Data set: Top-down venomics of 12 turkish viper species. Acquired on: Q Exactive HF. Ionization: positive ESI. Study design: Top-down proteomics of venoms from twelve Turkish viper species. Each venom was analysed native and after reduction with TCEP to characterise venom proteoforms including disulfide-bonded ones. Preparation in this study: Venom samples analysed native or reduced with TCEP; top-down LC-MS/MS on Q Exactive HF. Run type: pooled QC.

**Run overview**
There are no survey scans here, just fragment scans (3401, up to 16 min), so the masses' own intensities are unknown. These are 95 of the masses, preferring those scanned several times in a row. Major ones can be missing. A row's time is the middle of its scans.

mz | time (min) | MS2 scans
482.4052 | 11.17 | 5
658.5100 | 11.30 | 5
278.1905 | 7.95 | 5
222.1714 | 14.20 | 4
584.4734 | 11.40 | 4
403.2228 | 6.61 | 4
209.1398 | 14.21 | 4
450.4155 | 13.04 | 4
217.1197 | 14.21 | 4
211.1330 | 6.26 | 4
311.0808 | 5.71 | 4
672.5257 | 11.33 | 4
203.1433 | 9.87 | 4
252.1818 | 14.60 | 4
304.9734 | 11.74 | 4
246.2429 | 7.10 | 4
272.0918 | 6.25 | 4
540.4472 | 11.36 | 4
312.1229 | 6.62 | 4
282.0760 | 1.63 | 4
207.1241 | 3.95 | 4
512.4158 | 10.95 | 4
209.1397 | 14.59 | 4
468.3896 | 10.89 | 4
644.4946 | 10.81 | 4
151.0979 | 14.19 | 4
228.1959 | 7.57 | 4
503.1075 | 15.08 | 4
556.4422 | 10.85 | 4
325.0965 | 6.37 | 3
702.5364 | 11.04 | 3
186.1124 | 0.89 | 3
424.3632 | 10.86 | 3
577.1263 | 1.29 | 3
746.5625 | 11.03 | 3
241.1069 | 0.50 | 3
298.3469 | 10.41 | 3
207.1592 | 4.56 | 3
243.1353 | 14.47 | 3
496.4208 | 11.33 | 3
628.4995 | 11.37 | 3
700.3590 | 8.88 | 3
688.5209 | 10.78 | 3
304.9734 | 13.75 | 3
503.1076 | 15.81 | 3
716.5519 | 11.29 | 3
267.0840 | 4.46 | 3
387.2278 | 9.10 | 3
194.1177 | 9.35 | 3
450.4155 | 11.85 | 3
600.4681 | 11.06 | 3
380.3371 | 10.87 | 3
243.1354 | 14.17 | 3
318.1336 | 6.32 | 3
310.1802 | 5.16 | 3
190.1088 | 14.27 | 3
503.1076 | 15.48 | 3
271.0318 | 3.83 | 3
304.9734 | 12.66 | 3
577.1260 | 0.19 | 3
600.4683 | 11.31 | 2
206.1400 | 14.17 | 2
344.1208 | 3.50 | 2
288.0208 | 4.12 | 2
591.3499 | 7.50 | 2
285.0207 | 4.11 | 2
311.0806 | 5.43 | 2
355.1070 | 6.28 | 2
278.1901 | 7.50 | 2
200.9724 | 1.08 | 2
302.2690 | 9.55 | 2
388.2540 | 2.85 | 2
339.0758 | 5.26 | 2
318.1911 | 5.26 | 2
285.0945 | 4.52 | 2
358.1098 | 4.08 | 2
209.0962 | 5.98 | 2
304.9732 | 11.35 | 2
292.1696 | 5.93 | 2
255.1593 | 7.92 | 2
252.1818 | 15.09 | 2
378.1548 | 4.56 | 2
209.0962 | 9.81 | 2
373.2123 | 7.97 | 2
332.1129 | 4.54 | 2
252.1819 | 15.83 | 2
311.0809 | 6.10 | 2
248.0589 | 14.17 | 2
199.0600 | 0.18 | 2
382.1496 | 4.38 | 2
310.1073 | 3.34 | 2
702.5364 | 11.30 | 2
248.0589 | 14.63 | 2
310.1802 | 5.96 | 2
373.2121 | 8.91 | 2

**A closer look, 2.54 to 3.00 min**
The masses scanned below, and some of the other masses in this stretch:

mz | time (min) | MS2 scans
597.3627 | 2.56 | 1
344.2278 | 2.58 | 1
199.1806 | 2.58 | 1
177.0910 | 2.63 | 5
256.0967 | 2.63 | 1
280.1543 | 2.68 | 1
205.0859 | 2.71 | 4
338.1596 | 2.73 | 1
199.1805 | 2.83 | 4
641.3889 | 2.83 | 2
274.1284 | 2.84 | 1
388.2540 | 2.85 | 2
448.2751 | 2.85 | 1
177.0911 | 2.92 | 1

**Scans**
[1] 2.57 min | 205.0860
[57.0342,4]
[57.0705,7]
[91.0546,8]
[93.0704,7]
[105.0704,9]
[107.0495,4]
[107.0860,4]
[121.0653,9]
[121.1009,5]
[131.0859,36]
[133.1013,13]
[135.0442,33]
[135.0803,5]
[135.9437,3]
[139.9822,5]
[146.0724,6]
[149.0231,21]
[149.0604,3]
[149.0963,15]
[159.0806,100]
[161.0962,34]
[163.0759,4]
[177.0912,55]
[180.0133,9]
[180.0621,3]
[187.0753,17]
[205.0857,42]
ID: Composition C12H13O3+; not identified further. Estimated probability 1.00.
Peaks: m/z 57.0342 C3H5O+; m/z 57.0705 C4H9+; m/z 91.0546 C7H7+; m/z 93.0704 C7H9+; m/z 105.0704 C8H9+; m/z 107.0860 C8H11+ loss of C4H2O3; m/z 121.0653 C8H9O+ loss of C4H4O2; m/z 121.1009 C9H13+ loss of C3O3; m/z 131.0859 C10H11+ loss of C2H2O3; m/z 133.1013 C10H13+ loss of C2O3; m/z 135.0442 C8H7O2+ loss of C4H6O; m/z 135.0803 C9H11O+ loss of C3H2O2; m/z 149.0231 C8H5O3+ loss of C4H8; m/z 149.0963 C10H13O+ loss of C2O2; m/z 159.0806 C11H11O+ loss of CH2O2; m/z 161.0962 C11H13O+ loss of CO2; m/z 163.0759 C10H11O2+ loss of C2H2O; m/z 177.0912 C11H13O2+ loss of CO; m/z 187.0753 C12H11O2+ loss of H2O; m/z 205.0857 precursor

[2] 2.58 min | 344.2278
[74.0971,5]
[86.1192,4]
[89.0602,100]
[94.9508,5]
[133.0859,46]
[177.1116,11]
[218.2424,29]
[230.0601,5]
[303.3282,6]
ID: [M+NH4]+ of C14H30O8: heptaethylene glycol, OCCOCCOCCOCCOCCOCCOCCO. Estimated probability 0.91.
Peaks: m/z 89.0602 C4H9O2+ from *CCOCCO; m/z 133.0859 C6H13O3+ from *CCOCCOCCO; m/z 177.1116 C8H17O4+ from *CCOCCOCCOCCO
Possible structures for C14H30O8 [M+NH4]+ (probability): heptaethylene glycol, OCCOCCOCCOCCOCCOCCOCCO: 91%; other: 9%

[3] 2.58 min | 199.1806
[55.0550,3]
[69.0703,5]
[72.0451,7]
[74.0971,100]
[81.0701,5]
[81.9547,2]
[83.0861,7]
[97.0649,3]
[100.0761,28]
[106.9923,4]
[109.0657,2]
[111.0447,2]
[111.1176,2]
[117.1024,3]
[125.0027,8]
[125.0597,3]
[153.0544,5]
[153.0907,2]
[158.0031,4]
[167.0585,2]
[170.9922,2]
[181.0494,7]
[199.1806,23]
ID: Ion C11H23N2O+, likely [M+H]+ of C11H22N2O; structure open. Estimated probability 0.93. Class: Organic carbonic acids and derivatives.
Peaks: m/z 69.0703 C5H9+; m/z 72.0451 C3H6NO+; m/z 74.0971 C4H12N+; m/z 81.0701 C6H9+; m/z 83.0861 C6H11+; m/z 100.0761 C5H10NO+ loss of C6H13N; m/z 199.1806 precursor
Possible structures for C11H22N2O [M+H]+ (probability): 3-cyclohexyl-1,1-diethylurea, CCN(CC)C(=O)NC1CCCCC1: 20%; other: 80%

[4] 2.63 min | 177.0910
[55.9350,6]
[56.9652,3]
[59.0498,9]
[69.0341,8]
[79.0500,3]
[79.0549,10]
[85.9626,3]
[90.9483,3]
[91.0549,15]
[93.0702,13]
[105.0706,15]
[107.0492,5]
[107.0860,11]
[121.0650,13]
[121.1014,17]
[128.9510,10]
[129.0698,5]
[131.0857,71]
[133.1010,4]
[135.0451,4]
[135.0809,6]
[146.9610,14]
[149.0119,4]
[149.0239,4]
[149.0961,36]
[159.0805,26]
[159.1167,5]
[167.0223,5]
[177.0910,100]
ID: Composition C11H13O2+; not identified further. Estimated probability 1.00.
Peaks: m/z 59.0498 C3H7O+; m/z 69.0341 C4H5O+; m/z 79.0549 C6H7+ loss of C5H6O2; m/z 91.0549 C7H7+ loss of C4H6O2; m/z 93.0702 C7H9+ loss of C4H4O2; m/z 105.0706 C8H9+ loss of C3H4O2; m/z 107.0492 C7H7O+ loss of C4H6O; m/z 107.0860 C8H11+ loss of C3H2O2; m/z 121.0650 C8H9O+ loss of C3H4O; m/z 121.1014 C9H13+ loss of C2O2; m/z 129.0698 C10H9+ loss of CH4O2; m/z 131.0857 C10H11+ loss of CH2O2; m/z 133.1010 C10H13+ loss of CO2; m/z 135.0451 C8H7O2+ loss of C3H6; m/z 135.0809 C9H11O+ loss of C2H2O; m/z 149.0961 C10H13O+ loss of CO; m/z 159.0805 C11H11O+ loss of H2O; m/z 177.0910 precursor

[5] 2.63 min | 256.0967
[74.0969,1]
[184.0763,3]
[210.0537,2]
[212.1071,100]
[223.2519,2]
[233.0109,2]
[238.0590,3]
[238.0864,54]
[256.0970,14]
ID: Ion C15H14NO3+, likely [M+H]+ of C15H13NO3; structure open. Estimated probability 0.93.
Peaks: m/z 212.1071 C14H14NO+ loss of CO2; m/z 238.0864 C15H12NO2+ loss of H2O; m/z 256.0970 precursor

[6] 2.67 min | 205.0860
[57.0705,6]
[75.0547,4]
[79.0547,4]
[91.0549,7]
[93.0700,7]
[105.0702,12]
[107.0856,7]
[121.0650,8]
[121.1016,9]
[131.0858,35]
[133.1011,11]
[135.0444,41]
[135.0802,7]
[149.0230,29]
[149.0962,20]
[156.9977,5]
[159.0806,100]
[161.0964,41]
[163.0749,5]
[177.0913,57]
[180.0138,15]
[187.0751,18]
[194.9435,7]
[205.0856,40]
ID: Composition C12H13O3+; not identified further. Estimated probability 1.00.
Peaks: m/z 57.0705 C4H9+; m/z 91.0549 C7H7+; m/z 93.0700 C7H9+; m/z 105.0702 C8H9+; m/z 107.0856 C8H11+ loss of C4H2O3; m/z 121.0650 C8H9O+ loss of C4H4O2; m/z 121.1016 C9H13+ loss of C3O3; m/z 131.0858 C10H11+ loss of C2H2O3; m/z 133.1011 C10H13+ loss of C2O3; m/z 135.0444 C8H7O2+ loss of C4H6O; m/z 135.0802 C9H11O+ loss of C3H2O2; m/z 149.0230 C8H5O3+ loss of C4H8; m/z 149.0962 C10H13O+ loss of C2O2; m/z 159.0806 C11H11O+ loss of CH2O2; m/z 161.0964 C11H13O+ loss of CO2; m/z 163.0749 C10H11O2+ loss of C2H2O; m/z 177.0913 C11H13O2+ loss of CO; m/z 187.0751 C12H11O2+ loss of H2O; m/z 205.0856 precursor

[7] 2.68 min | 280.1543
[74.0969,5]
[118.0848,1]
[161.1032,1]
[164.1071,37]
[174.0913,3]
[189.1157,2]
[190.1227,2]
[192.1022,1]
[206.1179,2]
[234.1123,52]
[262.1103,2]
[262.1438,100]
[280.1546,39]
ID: Composition C15H22NO4+; not identified further. Estimated probability 1.00.
Peaks: m/z 74.0969 C4H12N+; m/z 164.1071 C10H14NO+; m/z 234.1123 C13H16NO3+ loss of C2H6O; m/z 262.1438 C15H20NO3+ loss of H2O; m/z 280.1546 precursor

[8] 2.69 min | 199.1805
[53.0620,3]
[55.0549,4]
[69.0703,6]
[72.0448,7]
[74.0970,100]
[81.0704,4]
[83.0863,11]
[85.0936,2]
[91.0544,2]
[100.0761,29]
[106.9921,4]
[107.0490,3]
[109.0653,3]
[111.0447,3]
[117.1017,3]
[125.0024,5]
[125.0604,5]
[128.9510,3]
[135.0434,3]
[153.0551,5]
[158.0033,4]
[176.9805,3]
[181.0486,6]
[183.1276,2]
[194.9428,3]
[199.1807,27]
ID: Ion C11H23N2O+, likely [M+H]+ of C11H22N2O; structure open. Estimated probability 0.93. Class: Organic carbonic acids and derivatives.
Peaks: m/z 55.0549 C4H7+; m/z 69.0703 C5H9+; m/z 72.0448 C3H6NO+; m/z 74.0970 C4H12N+; m/z 83.0863 C6H11+; m/z 100.0761 C5H10NO+ loss of C6H13N; m/z 199.1807 precursor
Possible structures for C11H22N2O [M+H]+ (probability): 3-cyclohexyl-1,1-diethylurea, CCN(CC)C(=O)NC1CCCCC1: 20%; other: 80%

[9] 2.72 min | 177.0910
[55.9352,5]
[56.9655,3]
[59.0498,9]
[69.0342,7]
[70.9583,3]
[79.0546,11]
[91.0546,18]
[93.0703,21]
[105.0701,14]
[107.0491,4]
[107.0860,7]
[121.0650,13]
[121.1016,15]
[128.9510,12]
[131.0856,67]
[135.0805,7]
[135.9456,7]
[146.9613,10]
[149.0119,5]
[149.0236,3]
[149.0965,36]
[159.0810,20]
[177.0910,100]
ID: Composition C11H13O2+; not identified further. Estimated probability 1.00.
Peaks: m/z 59.0498 C3H7O+; m/z 69.0342 C4H5O+; m/z 79.0546 C6H7+ loss of C5H6O2; m/z 91.0546 C7H7+ loss of C4H6O2; m/z 93.0703 C7H9+ loss of C4H4O2; m/z 105.0701 C8H9+ loss of C3H4O2; m/z 107.0491 C7H7O+ loss of C4H6O; m/z 107.0860 C8H11+ loss of C3H2O2; m/z 121.0650 C8H9O+ loss of C3H4O; m/z 121.1016 C9H13+ loss of C2O2; m/z 131.0856 C10H11+ loss of CH2O2; m/z 135.0805 C9H11O+ loss of C2H2O; m/z 149.0965 C10H13O+ loss of CO; m/z 159.0810 C11H11O+ loss of H2O; m/z 177.0910 precursor

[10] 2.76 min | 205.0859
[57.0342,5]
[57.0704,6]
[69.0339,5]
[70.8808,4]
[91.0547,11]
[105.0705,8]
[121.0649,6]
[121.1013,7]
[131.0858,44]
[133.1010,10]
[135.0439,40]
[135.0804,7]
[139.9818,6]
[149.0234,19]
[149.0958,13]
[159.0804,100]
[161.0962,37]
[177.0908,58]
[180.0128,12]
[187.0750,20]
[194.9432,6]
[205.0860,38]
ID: Composition C12H13O3+; not identified further. Estimated probability 1.00.
Peaks: m/z 57.0342 C3H5O+; m/z 57.0704 C4H9+; m/z 69.0339 C4H5O+; m/z 91.0547 C7H7+; m/z 105.0705 C8H9+; m/z 121.0649 C8H9O+ loss of C4H4O2; m/z 121.1013 C9H13+ loss of C3O3; m/z 131.0858 C10H11+ loss of C2H2O3; m/z 133.1010 C10H13+ loss of C2O3; m/z 135.0439 C8H7O2+ loss of C4H6O; m/z 135.0804 C9H11O+ loss of C3H2O2; m/z 149.0234 C8H5O3+ loss of C4H8; m/z 149.0958 C10H13O+ loss of C2O2; m/z 159.0804 C11H11O+ loss of CH2O2; m/z 161.0962 C11H13O+ loss of CO2; m/z 177.0908 C11H13O2+ loss of CO; m/z 187.0750 C12H11O2+ loss of H2O; m/z 205.0860 precursor

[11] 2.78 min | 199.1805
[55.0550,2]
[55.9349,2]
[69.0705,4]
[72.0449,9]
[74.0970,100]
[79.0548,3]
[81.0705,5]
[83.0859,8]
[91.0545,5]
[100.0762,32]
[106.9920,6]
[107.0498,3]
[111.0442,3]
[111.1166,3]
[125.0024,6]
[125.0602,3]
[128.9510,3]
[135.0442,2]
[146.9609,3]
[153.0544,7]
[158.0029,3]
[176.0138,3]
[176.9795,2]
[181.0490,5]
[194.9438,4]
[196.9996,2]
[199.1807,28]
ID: Ion C11H23N2O+, likely [M+H]+ of C11H22N2O; structure open. Estimated probability 0.92. Class: Organic carbonic acids and derivatives.
Peaks: m/z 69.0705 C5H9+; m/z 72.0449 C3H6NO+; m/z 74.0970 C4H12N+; m/z 81.0705 C6H9+; m/z 83.0859 C6H11+; m/z 91.0545 C7H7+; m/z 100.0762 C5H10NO+ loss of C6H13N; m/z 199.1807 precursor
Possible structures for C11H22N2O [M+H]+ (probability): 3-cyclohexyl-1,1-diethylurea, CCN(CC)C(=O)NC1CCCCC1: 20%; other: 80%

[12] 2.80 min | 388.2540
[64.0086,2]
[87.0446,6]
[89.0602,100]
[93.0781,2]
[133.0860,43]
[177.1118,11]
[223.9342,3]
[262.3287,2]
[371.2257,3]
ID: [M+NH4]+ of C16H34O9: Octaethylene glycol, OCCOCCOCCOCCOCCOCCOCCOCCO. Estimated probability 0.91.
Peaks: m/z 87.0446 C4H7O2+; m/z 89.0602 C4H9O2+ from *CCOCCO; m/z 133.0860 C6H13O3+ from *CCOCCOCCO; m/z 177.1118 C8H17O4+ from *CCOCCOCCOCCO
Possible structures for C16H34O9 [M+NH4]+ (probability): Octaethylene glycol, OCCOCCOCCOCCOCCOCCOCCOCCO: 91%; other: 9%

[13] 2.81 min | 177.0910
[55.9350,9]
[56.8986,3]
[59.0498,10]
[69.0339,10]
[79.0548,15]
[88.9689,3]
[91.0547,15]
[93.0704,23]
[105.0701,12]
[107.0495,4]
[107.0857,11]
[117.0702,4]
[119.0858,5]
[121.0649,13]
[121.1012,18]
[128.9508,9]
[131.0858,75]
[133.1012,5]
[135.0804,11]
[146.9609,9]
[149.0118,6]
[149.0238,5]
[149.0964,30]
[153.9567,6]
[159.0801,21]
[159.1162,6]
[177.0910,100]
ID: Composition C11H13O2+; not identified further. Estimated probability 1.00.
Peaks: m/z 59.0498 C3H7O+; m/z 69.0339 C4H5O+; m/z 79.0548 C6H7+ loss of C5H6O2; m/z 91.0547 C7H7+ loss of C4H6O2; m/z 93.0704 C7H9+ loss of C4H4O2; m/z 105.0701 C8H9+ loss of C3H4O2; m/z 107.0495 C7H7O+ loss of C4H6O; m/z 107.0857 C8H11+ loss of C3H2O2; m/z 117.0702 C9H9+ loss of C2H4O2; m/z 119.0858 C9H11+ loss of C2H2O2; m/z 121.0649 C8H9O+ loss of C3H4O; m/z 121.1012 C9H13+ loss of C2O2; m/z 131.0858 C10H11+ loss of CH2O2; m/z 133.1012 C10H13+ loss of CO2; m/z 135.0804 C9H11O+ loss of C2H2O; m/z 149.0964 C10H13O+ loss of CO; m/z 159.0801 C11H11O+ loss of H2O; m/z 177.0910 precursor

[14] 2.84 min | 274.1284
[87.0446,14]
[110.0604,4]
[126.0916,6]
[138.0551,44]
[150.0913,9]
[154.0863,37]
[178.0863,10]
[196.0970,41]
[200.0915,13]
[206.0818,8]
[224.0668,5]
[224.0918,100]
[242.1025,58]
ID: Composition C12H20NO6+; not identified further. Estimated probability 1.00.
Peaks: m/z 87.0446 C4H7O2+; m/z 110.0604 C6H8NO+; m/z 126.0916 C7H12NO+; m/z 138.0551 C7H8NO2+; m/z 150.0913 C9H12NO+; m/z 154.0863 C8H12NO2+; m/z 178.0863 C10H12NO2+; m/z 196.0970 C10H14NO3+ loss of C2H6O3; m/z 200.0915 C9H14NO4+ loss of C3H6O2; m/z 206.0818 C11H12NO3+; m/z 224.0918 C11H14NO4+; m/z 242.1025 C11H16NO5+ loss of CH4O

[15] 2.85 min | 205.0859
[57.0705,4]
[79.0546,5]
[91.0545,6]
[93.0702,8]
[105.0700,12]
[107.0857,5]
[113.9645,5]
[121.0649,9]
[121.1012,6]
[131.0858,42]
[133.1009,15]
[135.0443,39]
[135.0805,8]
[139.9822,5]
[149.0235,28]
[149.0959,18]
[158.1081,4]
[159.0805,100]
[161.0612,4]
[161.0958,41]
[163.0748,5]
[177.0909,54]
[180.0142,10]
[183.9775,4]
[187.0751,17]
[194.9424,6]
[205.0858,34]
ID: Composition C12H13O3+; not identified further. Estimated probability 1.00.
Peaks: m/z 57.0705 C4H9+; m/z 79.0546 C6H7+; m/z 91.0545 C7H7+; m/z 93.0702 C7H9+; m/z 105.0700 C8H9+; m/z 107.0857 C8H11+ loss of C4H2O3; m/z 121.0649 C8H9O+ loss of C4H4O2; m/z 121.1012 C9H13+ loss of C3O3; m/z 131.0858 C10H11+ loss of C2H2O3; m/z 133.1009 C10H13+ loss of C2O3; m/z 135.0443 C8H7O2+ loss of C4H6O; m/z 135.0805 C9H11O+ loss of C3H2O2; m/z 149.0235 C8H5O3+ loss of C4H8; m/z 149.0959 C10H13O+ loss of C2O2; m/z 159.0805 C11H11O+ loss of CH2O2; m/z 161.0958 C11H13O+ loss of CO2; m/z 163.0748 C10H11O2+ loss of C2H2O; m/z 177.0909 C11H13O2+ loss of CO; m/z 187.0751 C12H11O2+ loss of H2O; m/z 205.0858 precursor

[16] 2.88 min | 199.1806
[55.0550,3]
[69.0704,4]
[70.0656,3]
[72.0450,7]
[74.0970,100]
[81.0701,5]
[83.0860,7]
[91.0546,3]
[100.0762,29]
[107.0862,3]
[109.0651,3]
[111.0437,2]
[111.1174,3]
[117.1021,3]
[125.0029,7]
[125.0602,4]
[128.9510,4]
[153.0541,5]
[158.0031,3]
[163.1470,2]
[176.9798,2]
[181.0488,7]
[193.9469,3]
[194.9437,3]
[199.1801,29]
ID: Ion C11H23N2O+, likely [M+H]+ of C11H22N2O; structure open. Estimated probability 0.92.
Peaks: m/z 69.0704 C5H9+; m/z 72.0450 C3H6NO+; m/z 74.0970 C4H12N+; m/z 81.0701 C6H9+; m/z 83.0860 C6H11+; m/z 100.0762 C5H10NO+ loss of C6H13N; m/z 199.1801 precursor
Possible structures for C11H22N2O [M+H]+ (probability): 3-cyclohexyl-1,1-diethylurea, CCN(CC)C(=O)NC1CCCCC1: 20%; other: 80%

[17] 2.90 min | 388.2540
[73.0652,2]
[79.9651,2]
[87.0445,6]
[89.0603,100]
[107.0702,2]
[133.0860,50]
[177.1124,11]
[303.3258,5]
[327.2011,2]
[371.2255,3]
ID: [M+NH4]+ of C16H34O9: Octaethylene glycol, OCCOCCOCCOCCOCCOCCOCCOCCO. Estimated probability 0.91.
Peaks: m/z 87.0445 C4H7O2+; m/z 89.0603 C4H9O2+ from *CCOCCO; m/z 133.0860 C6H13O3+ from *CCOCCOCCO; m/z 177.1124 C8H17O4+ from *CCOCCOCCOCCO
Possible structures for C16H34O9 [M+NH4]+ (probability): Octaethylene glycol, OCCOCCOCCOCCOCCOCCOCCOCCO: 91%; other: 9%

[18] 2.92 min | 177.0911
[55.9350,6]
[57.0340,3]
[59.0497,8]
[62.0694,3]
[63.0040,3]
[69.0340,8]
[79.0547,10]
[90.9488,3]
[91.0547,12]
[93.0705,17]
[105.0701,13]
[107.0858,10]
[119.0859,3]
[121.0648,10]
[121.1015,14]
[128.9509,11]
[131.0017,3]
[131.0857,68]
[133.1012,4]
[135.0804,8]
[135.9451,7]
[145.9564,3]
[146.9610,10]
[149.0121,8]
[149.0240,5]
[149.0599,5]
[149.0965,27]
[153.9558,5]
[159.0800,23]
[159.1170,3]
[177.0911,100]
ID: Composition C11H13O2+; not identified further. Estimated probability 1.00.
Peaks: m/z 57.0340 C3H5O+; m/z 59.0497 C3H7O+; m/z 69.0340 C4H5O+; m/z 79.0547 C6H7+ loss of C5H6O2; m/z 91.0547 C7H7+ loss of C4H6O2; m/z 93.0705 C7H9+ loss of C4H4O2; m/z 105.0701 C8H9+ loss of C3H4O2; m/z 107.0858 C8H11+ loss of C3H2O2; m/z 119.0859 C9H11+ loss of C2H2O2; m/z 121.0648 C8H9O+ loss of C3H4O; m/z 121.1015 C9H13+ loss of C2O2; m/z 131.0857 C10H11+ loss of CH2O2; m/z 133.1012 C10H13+ loss of CO2; m/z 135.0804 C9H11O+ loss of C2H2O; m/z 149.0599 C9H9O2+ loss of C2H4; m/z 149.0965 C10H13O+ loss of CO; m/z 159.0800 C11H11O+ loss of H2O; m/z 177.0911 precursor

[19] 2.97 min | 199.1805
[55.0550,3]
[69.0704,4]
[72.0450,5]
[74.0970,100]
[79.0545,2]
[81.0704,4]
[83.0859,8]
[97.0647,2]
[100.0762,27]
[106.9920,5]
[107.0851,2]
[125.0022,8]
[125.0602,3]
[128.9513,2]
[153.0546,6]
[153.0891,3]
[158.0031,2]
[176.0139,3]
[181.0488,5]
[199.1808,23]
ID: Ion C11H23N2O+, likely [M+H]+ of C11H22N2O; structure open. Estimated probability 0.94. Class: Organic carbonic acids and derivatives.
Peaks: m/z 72.0450 C3H6NO+; m/z 74.0970 C4H12N+; m/z 83.0859 C6H11+; m/z 100.0762 C5H10NO+ loss of C6H13N; m/z 199.1808 precursor
Possible structures for C11H22N2O [M+H]+ (probability): 3-cyclohexyl-1,1-diethylurea, CCN(CC)C(=O)NC1CCCCC1: 20%; other: 80%

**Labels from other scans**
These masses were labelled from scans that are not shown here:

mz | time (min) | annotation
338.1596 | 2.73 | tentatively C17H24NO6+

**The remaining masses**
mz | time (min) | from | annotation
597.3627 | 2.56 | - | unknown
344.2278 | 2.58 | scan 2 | heptaethylene glycol, C14H30O8 [M+NH4]+, usually a lab contaminant
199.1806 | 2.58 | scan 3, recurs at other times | probably C11H22N2O [M+H]+ (perhaps background, or a peak's tail)
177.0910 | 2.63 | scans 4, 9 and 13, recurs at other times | C11H13O2+ (perhaps background, or a peak's tail)
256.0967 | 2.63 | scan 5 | probably C15H13NO3 [M+H]+
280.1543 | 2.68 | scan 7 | C15H22NO4+
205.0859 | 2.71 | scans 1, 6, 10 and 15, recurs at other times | C12H13O3+ (perhaps background, or a peak's tail)
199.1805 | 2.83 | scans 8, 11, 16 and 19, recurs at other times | probably C11H22N2O [M+H]+ (perhaps background, or a peak's tail)
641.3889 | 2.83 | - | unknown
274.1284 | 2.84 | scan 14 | C12H20NO6+
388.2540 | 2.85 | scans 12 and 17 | Octaethylene glycol, C16H34O9 [M+NH4]+, usually a lab contaminant
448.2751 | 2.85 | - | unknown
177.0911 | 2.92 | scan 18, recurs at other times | C11H13O2+ (perhaps background, or a peak's tail)